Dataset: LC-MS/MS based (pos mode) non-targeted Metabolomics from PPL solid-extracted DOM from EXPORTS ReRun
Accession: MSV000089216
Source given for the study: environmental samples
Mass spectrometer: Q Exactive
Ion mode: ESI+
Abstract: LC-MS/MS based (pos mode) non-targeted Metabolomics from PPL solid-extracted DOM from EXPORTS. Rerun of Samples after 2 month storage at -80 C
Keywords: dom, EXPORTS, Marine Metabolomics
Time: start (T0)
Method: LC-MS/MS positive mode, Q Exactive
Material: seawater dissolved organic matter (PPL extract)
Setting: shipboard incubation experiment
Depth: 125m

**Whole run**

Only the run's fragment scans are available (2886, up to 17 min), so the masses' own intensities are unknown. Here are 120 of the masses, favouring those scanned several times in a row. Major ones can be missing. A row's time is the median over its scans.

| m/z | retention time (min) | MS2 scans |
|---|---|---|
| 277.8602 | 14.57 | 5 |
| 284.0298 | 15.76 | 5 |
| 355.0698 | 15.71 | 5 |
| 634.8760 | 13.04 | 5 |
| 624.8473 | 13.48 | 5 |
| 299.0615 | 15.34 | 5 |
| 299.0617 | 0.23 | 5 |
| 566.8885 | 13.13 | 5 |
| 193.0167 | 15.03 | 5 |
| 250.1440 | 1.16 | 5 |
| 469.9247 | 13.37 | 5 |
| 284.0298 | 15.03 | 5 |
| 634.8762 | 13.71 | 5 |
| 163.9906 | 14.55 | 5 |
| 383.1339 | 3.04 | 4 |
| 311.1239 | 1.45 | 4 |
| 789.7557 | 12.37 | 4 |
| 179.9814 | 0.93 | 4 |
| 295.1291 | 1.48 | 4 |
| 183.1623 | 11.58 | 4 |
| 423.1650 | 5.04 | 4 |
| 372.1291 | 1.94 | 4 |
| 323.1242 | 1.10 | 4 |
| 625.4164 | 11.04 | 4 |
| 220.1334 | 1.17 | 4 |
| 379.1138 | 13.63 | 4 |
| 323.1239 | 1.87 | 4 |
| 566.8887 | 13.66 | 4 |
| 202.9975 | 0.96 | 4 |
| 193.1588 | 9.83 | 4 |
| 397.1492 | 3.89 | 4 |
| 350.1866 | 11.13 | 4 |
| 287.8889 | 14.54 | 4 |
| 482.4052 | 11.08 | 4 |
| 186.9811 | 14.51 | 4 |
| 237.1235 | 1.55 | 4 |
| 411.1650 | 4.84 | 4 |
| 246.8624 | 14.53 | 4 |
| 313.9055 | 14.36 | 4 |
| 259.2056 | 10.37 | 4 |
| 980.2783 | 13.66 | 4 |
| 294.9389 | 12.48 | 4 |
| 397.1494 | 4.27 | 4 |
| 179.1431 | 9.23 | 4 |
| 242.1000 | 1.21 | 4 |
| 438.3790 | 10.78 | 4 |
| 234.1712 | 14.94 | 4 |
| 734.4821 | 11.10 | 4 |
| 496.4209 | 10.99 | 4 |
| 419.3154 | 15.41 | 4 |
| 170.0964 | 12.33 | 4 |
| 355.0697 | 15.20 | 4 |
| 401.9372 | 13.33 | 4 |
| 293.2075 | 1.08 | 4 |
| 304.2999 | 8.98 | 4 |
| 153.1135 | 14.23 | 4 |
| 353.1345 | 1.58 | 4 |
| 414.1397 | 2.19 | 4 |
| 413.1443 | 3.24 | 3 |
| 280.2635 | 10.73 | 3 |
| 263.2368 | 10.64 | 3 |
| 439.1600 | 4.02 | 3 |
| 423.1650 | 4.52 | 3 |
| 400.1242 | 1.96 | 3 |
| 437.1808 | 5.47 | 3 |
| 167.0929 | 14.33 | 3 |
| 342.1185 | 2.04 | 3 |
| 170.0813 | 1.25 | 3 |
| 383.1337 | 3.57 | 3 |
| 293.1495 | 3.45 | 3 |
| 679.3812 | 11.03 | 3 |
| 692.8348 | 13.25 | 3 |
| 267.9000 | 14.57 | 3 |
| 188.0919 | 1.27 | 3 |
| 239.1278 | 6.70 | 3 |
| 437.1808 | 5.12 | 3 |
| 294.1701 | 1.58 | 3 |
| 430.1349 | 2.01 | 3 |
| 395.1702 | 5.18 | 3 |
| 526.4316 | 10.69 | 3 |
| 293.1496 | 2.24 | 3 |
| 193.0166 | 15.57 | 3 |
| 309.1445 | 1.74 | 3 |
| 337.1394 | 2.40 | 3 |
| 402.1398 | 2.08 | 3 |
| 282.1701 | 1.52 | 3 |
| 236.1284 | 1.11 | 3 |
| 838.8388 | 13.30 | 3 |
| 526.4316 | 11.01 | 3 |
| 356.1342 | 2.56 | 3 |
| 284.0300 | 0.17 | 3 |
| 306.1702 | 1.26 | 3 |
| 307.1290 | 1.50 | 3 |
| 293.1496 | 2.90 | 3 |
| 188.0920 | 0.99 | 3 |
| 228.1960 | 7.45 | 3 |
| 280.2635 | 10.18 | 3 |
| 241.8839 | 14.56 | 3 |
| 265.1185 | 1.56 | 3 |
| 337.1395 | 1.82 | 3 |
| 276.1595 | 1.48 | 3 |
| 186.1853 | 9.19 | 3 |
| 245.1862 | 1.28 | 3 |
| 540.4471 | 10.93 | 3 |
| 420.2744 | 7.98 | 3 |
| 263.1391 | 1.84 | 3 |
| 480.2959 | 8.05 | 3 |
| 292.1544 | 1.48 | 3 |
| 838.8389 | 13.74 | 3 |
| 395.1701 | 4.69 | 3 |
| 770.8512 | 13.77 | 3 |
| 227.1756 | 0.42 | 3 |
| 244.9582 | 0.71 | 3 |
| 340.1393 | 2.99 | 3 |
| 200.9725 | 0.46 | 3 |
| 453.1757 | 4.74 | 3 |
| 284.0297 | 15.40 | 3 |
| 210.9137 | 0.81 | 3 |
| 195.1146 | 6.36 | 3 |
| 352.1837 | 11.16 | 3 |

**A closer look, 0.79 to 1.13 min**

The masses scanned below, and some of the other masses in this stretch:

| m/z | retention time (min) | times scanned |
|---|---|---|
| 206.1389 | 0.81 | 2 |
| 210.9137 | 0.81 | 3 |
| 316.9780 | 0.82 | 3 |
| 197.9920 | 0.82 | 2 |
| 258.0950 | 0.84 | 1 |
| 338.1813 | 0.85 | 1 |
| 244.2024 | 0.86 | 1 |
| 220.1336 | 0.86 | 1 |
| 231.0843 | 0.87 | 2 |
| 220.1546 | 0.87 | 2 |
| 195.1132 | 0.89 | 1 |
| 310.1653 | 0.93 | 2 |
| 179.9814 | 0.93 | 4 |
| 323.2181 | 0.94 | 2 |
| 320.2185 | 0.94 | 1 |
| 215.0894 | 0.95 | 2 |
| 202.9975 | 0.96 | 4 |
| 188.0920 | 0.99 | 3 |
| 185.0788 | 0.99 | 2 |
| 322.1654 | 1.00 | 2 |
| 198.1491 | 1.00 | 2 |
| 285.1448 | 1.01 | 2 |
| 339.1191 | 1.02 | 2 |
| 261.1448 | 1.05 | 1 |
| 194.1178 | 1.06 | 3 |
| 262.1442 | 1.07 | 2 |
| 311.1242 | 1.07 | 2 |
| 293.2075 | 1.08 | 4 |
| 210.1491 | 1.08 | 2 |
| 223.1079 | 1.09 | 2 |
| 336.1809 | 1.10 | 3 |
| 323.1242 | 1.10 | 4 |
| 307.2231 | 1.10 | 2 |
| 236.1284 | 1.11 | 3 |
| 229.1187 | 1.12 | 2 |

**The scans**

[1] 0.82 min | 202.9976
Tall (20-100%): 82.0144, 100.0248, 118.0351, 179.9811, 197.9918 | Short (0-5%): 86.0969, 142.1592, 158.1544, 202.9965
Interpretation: Probably not a sample metabolite as such: magnesium adduct ion, MgC4H7N2O4S+. Confidence 0.50.

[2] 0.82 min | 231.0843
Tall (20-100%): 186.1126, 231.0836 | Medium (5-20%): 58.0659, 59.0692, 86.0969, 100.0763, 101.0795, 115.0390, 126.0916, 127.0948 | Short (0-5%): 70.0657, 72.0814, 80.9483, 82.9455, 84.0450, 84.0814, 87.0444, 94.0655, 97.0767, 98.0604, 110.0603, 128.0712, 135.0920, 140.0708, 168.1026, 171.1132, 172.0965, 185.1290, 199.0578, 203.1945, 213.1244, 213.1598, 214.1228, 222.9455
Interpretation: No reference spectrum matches. No confident formula. By mass alone: 126.0916 C7H12NO+, 100.0763 C5H10NO+.

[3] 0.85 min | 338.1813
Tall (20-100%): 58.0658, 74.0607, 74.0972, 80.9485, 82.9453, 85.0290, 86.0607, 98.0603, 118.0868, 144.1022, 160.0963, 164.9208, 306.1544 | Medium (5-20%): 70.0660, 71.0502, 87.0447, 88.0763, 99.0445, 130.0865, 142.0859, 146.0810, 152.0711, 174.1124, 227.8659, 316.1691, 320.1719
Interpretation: Likely formula C14H27NO8 ([M+H]+, ion C14H28NO8+). Confidence 0.74.
Peak assignments: m/z 320.1719 C14H26NO7+ (loss of H2O); m/z 174.1124 C8H16NO3+; m/z 160.0963 C7H14NO3+; m/z 152.0711 C8H10NO2+; m/z 146.0810 C6H12NO3+; m/z 144.1022 C7H14NO2+; m/z 142.0859 C7H12NO2+; m/z 130.0865 C6H12NO2+; m/z 118.0868 C5H12NO2+; m/z 99.0445 C5H7O2+; m/z 98.0603 C5H8NO+; m/z 88.0763 C4H10NO+; m/z 87.0447 C4H7O2+; m/z 86.0607 C4H8NO+; m/z 85.0290 C4H5O2+; m/z 74.0972 C4H12N+; m/z 74.0607 C3H8NO+; m/z 71.0502 C4H7O+; m/z 70.0660 C4H8N+; m/z 58.0658 C3H8N+

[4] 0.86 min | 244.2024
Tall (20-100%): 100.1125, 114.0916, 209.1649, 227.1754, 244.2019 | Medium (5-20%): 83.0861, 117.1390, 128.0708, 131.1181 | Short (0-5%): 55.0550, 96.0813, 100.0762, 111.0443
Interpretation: [M+H]+ of C12H25N3O2; best candidate, uncertain: N'-(6-aminohexyl)hexanediamide, NCCCCCCNC(=O)CCCCC(N)=O. Confidence 0.51.
Peak assignments: m/z 244.2019 C12H26N3O2+ (precursor); m/z 227.1754 C12H23N2O2+ (loss of NH3); m/z 209.1649 C12H21N2O+ (loss of H2O + NH3); m/z 131.1181 C6H15N2O+; m/z 128.0708 C6H10NO2+; m/z 117.1390 C6H17N2+; m/z 114.0916 C6H12NO+; m/z 100.1125 C6H14N+; m/z 100.0762 C5H10NO+; m/z 83.0861 C6H11+
Structure candidates for C12H25N3O2 [M+H]+, most likely first: N'-(6-aminohexyl)hexanediamide, NCCCCCCNC(=O)CCCCC(N)=O, p=0.51; something else, p=0.49

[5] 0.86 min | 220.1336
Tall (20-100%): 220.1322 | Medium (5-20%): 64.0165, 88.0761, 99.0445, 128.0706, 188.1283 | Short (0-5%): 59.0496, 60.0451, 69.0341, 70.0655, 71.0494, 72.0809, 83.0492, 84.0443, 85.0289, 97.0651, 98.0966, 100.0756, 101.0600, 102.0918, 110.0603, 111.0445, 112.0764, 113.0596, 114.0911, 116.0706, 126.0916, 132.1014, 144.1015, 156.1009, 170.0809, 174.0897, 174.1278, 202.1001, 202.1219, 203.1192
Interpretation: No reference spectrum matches. No confident formula. Losses from the precursor: CH2O2 to 174.1278. By mass alone: 174.1278 C12H16N+, 128.0706 C6H10NO2+, 126.0916 C7H12NO+, 116.0706 C5H10NO2+, 113.0596 C6H9O2+, 112.0764 C6H10NO+, 111.0445 C6H7O2+, 110.0603 C6H8NO+, 102.0918 C5H12NO+, 101.0600 C5H9O2+, 100.0756 C5H10NO+, 99.0445 C5H7O2+, 98.0966 C6H12N+, 97.0651 C6H9O+, 88.0761 C4H10NO+, 85.0289 C4H5O2+, 84.0443 C4H6NO+, 83.0492 C5H7O+, 72.0809 C4H10N+, 71.0494 C4H7O+, 70.0655 C4H8N+, 69.0341 C4H5O+, 59.0496 C3H7O+.

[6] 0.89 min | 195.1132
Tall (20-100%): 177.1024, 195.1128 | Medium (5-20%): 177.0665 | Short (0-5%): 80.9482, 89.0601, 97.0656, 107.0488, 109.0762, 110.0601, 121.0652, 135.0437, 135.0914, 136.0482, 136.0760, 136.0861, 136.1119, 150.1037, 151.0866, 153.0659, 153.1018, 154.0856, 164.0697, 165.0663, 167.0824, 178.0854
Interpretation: The ion is C10H15N2O2+. Confidence 1.00.
Peak assignments: m/z 195.1128 C10H15N2O2+ (precursor); m/z 177.1024 C10H13N2O+ (loss of H2O); m/z 153.1018 C8H13N2O+ (loss of C2H2O); m/z 153.0659 C7H9N2O2+ (loss of C3H6); m/z 151.0866 C8H11N2O+ (loss of C2H4O); m/z 136.0760 C8H10NO+ (loss of C2H5NO); m/z 135.0914 C8H11N2+ (loss of C2H4O2)
Structure candidates for C10H14N2O2 [M+H]+, most likely first: Laccarin, CC(O)=C1C(O)=NC2C1=NCCC2C, p=0.11; something else, p=0.89

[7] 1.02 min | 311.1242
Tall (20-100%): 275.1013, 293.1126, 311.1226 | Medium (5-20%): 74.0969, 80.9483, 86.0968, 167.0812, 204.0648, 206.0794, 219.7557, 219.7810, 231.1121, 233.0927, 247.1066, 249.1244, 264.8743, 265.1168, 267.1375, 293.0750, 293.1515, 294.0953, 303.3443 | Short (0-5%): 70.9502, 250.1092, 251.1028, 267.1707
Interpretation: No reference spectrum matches. No confident formula. By mass alone: 86.0968 C5H12N+, 74.0969 C4H12N+.

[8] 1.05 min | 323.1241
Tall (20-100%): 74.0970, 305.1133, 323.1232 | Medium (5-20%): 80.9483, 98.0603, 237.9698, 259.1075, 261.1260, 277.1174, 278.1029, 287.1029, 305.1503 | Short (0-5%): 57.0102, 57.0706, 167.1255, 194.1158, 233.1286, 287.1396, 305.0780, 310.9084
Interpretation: Likely formula C15H18N2O6 ([M+H]+, ion C15H19N2O6+). This scan alone may not settle the call. Confidence 0.75.
Peak assignments: m/z 323.1232 C15H19N2O6+ (precursor); m/z 305.1133 C15H17N2O5+ (loss of H2O); m/z 287.1029 C15H15N2O4+ (loss of 2 H2O); m/z 278.1029 C14H16NO5+ (loss of CH3NO); m/z 259.1075 C14H15N2O3+ (loss of CH2O2 + H2O); m/z 233.1286 C13H17N2O2+ (loss of C2H2O4); m/z 98.0603 C5H8NO+; m/z 74.0970 C4H12N+; m/z 57.0706 C4H9+

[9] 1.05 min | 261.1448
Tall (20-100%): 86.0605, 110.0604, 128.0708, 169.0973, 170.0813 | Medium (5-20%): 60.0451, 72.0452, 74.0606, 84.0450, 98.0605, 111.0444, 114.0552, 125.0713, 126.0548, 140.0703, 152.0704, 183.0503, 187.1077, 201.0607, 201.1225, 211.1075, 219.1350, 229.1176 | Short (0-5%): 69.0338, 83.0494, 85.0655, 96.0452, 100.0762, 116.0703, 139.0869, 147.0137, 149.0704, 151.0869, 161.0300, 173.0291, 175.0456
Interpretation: Likely formula C11H20N2O5 ([M+H]+, ion C11H21N2O5+). Confidence 0.96.
Peak assignments: m/z 219.1350 C9H19N2O4+ (loss of C2H2O); m/z 211.1075 C10H15N2O3+; m/z 187.1077 C8H15N2O3+ (loss of C3H6O2); m/z 170.0813 C8H12NO3+ (loss of C3H9NO2); m/z 169.0973 C8H13N2O2+ (loss of C3H8O3); m/z 152.0704 C8H10NO2+; m/z 151.0869 C8H11N2O+; m/z 140.0703 C7H10NO2+; m/z 128.0708 C6H10NO2+; m/z 126.0548 C6H8NO2+; m/z 125.0713 C6H9N2O+; m/z 114.0552 C5H8NO2+; m/z 111.0444 C6H7O2+; m/z 110.0604 C6H8NO+; m/z 98.0605 C5H8NO+; m/z 86.0605 C4H8NO+; m/z 84.0450 C4H6NO+; m/z 83.0494 C5H7O+; m/z 74.0606 C3H8NO+; m/z 72.0452 C3H6NO+; m/z 60.0451 C2H6NO+

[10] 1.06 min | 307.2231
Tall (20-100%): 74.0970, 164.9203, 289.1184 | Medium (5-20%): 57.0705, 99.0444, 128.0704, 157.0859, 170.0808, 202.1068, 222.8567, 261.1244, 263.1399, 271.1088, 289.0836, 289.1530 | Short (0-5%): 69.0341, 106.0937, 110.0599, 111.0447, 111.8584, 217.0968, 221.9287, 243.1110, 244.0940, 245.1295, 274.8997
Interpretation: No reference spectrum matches. No confident formula. By mass alone: 99.0444 C5H7O2+, 74.0970 C4H12N+, 57.0705 C4H9+.

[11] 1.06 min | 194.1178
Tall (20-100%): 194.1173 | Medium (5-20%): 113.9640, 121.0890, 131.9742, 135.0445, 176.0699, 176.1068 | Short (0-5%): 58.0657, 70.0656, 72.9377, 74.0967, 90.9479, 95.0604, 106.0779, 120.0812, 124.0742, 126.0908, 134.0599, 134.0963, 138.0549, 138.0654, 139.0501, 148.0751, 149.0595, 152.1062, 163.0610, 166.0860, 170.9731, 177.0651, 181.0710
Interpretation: The ion is C11H16NO2+. Confidence 0.92.
Peak assignments: m/z 194.1173 C11H16NO2+ (precursor); m/z 176.1068 C11H14NO+ (loss of H2O); m/z 166.0860 C9H12NO2+ (loss of C2H4); m/z 149.0595 C9H9O2+ (loss of C2H7N); m/z 148.0751 C9H10NO+ (loss of C2H6O); m/z 138.0549 C7H8NO2+ (loss of C4H8); m/z 135.0445 C8H7O2+ (loss of C3H9N); m/z 134.0963 C9H12N+ (loss of C2H4O2); m/z 134.0599 C8H8NO+ (loss of C3H8O); m/z 126.0908 C7H12NO+ (loss of C4H4O); m/z 121.0890 C8H11N+•; m/z 120.0812 C8H10N+ (loss of C3H6O2); m/z 74.0967 C4H12N+; m/z 70.0656 C4H8N+; m/z 58.0657 C3H8N+

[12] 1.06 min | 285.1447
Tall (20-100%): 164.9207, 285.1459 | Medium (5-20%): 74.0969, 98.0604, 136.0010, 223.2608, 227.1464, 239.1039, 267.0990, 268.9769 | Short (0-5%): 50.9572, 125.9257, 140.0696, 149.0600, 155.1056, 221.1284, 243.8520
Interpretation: Best ion formula, uncertain: C13H21N2O5+. Another ion of the same compound would help confirm this.

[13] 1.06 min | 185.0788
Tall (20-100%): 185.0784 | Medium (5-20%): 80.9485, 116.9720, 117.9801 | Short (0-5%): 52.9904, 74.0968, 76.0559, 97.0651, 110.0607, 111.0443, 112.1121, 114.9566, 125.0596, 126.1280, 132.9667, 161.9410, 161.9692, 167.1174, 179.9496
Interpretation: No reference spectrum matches. No confident formula. By mass alone: 111.0443 C6H7O2+, 110.0607 C6H8NO+.

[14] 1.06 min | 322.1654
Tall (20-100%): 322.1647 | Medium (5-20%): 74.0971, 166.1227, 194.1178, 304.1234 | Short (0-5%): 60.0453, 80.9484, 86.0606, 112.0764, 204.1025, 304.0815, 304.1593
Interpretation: Best ion formula, uncertain: C17H24NO5+. Confidence 0.54.
Peak assignments: m/z 322.1647 C17H24NO5+ (precursor); m/z 204.1025 C12H14NO2+; m/z 194.1178 C11H16NO2+; m/z 166.1227 C10H16NO+; m/z 112.0764 C6H10NO+; m/z 86.0606 C4H8NO+; m/z 74.0971 C4H12N+; m/z 60.0453 C2H6NO+

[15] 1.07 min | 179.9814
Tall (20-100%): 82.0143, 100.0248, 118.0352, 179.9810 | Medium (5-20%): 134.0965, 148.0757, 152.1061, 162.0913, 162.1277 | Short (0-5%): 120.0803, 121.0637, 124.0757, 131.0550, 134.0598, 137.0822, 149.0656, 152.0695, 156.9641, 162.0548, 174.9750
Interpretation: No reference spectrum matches. No confident formula. Losses from the precursor: SO3 to 100.0248.

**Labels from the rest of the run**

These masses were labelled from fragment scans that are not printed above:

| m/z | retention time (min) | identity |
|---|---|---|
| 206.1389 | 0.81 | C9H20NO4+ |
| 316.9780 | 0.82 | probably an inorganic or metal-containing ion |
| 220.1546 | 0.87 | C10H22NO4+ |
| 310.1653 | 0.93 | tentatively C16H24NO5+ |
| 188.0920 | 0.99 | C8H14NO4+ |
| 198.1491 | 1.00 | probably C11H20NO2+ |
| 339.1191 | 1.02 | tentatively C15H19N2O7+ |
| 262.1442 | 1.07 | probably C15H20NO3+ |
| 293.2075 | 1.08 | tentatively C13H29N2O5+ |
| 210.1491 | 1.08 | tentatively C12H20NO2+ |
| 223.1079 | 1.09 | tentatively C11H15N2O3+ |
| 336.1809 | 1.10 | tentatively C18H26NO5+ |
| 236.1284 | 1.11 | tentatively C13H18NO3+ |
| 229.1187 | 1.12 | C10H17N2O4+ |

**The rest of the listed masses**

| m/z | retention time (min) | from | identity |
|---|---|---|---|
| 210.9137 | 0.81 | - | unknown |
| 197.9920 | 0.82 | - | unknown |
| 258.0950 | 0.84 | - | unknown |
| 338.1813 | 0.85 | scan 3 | probably C14H27NO8 [M+H]+ |
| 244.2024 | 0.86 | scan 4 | tentatively N'-(6-aminohexyl)hexanediamide, C12H25N3O2 [M+H]+, usually a lab contaminant |
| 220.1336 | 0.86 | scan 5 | unknown |
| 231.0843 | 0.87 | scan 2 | unknown |
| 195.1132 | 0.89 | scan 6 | C10H15N2O2+ |
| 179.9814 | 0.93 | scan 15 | unknown |
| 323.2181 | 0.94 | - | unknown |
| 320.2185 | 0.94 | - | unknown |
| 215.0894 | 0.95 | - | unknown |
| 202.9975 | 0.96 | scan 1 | probably a magnesium adduct ion |
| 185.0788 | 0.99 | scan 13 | unknown |
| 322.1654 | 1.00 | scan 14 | tentatively C17H24NO5+ |
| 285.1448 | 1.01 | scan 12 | tentatively C13H21N2O5+ |
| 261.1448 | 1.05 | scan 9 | probably C11H20N2O5 [M+H]+ |
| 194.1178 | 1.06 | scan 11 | C11H16NO2+ |
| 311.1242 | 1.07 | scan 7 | unknown |
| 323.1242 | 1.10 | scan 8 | probably C15H18N2O6 [M+H]+ |
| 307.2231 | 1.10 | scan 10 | unknown |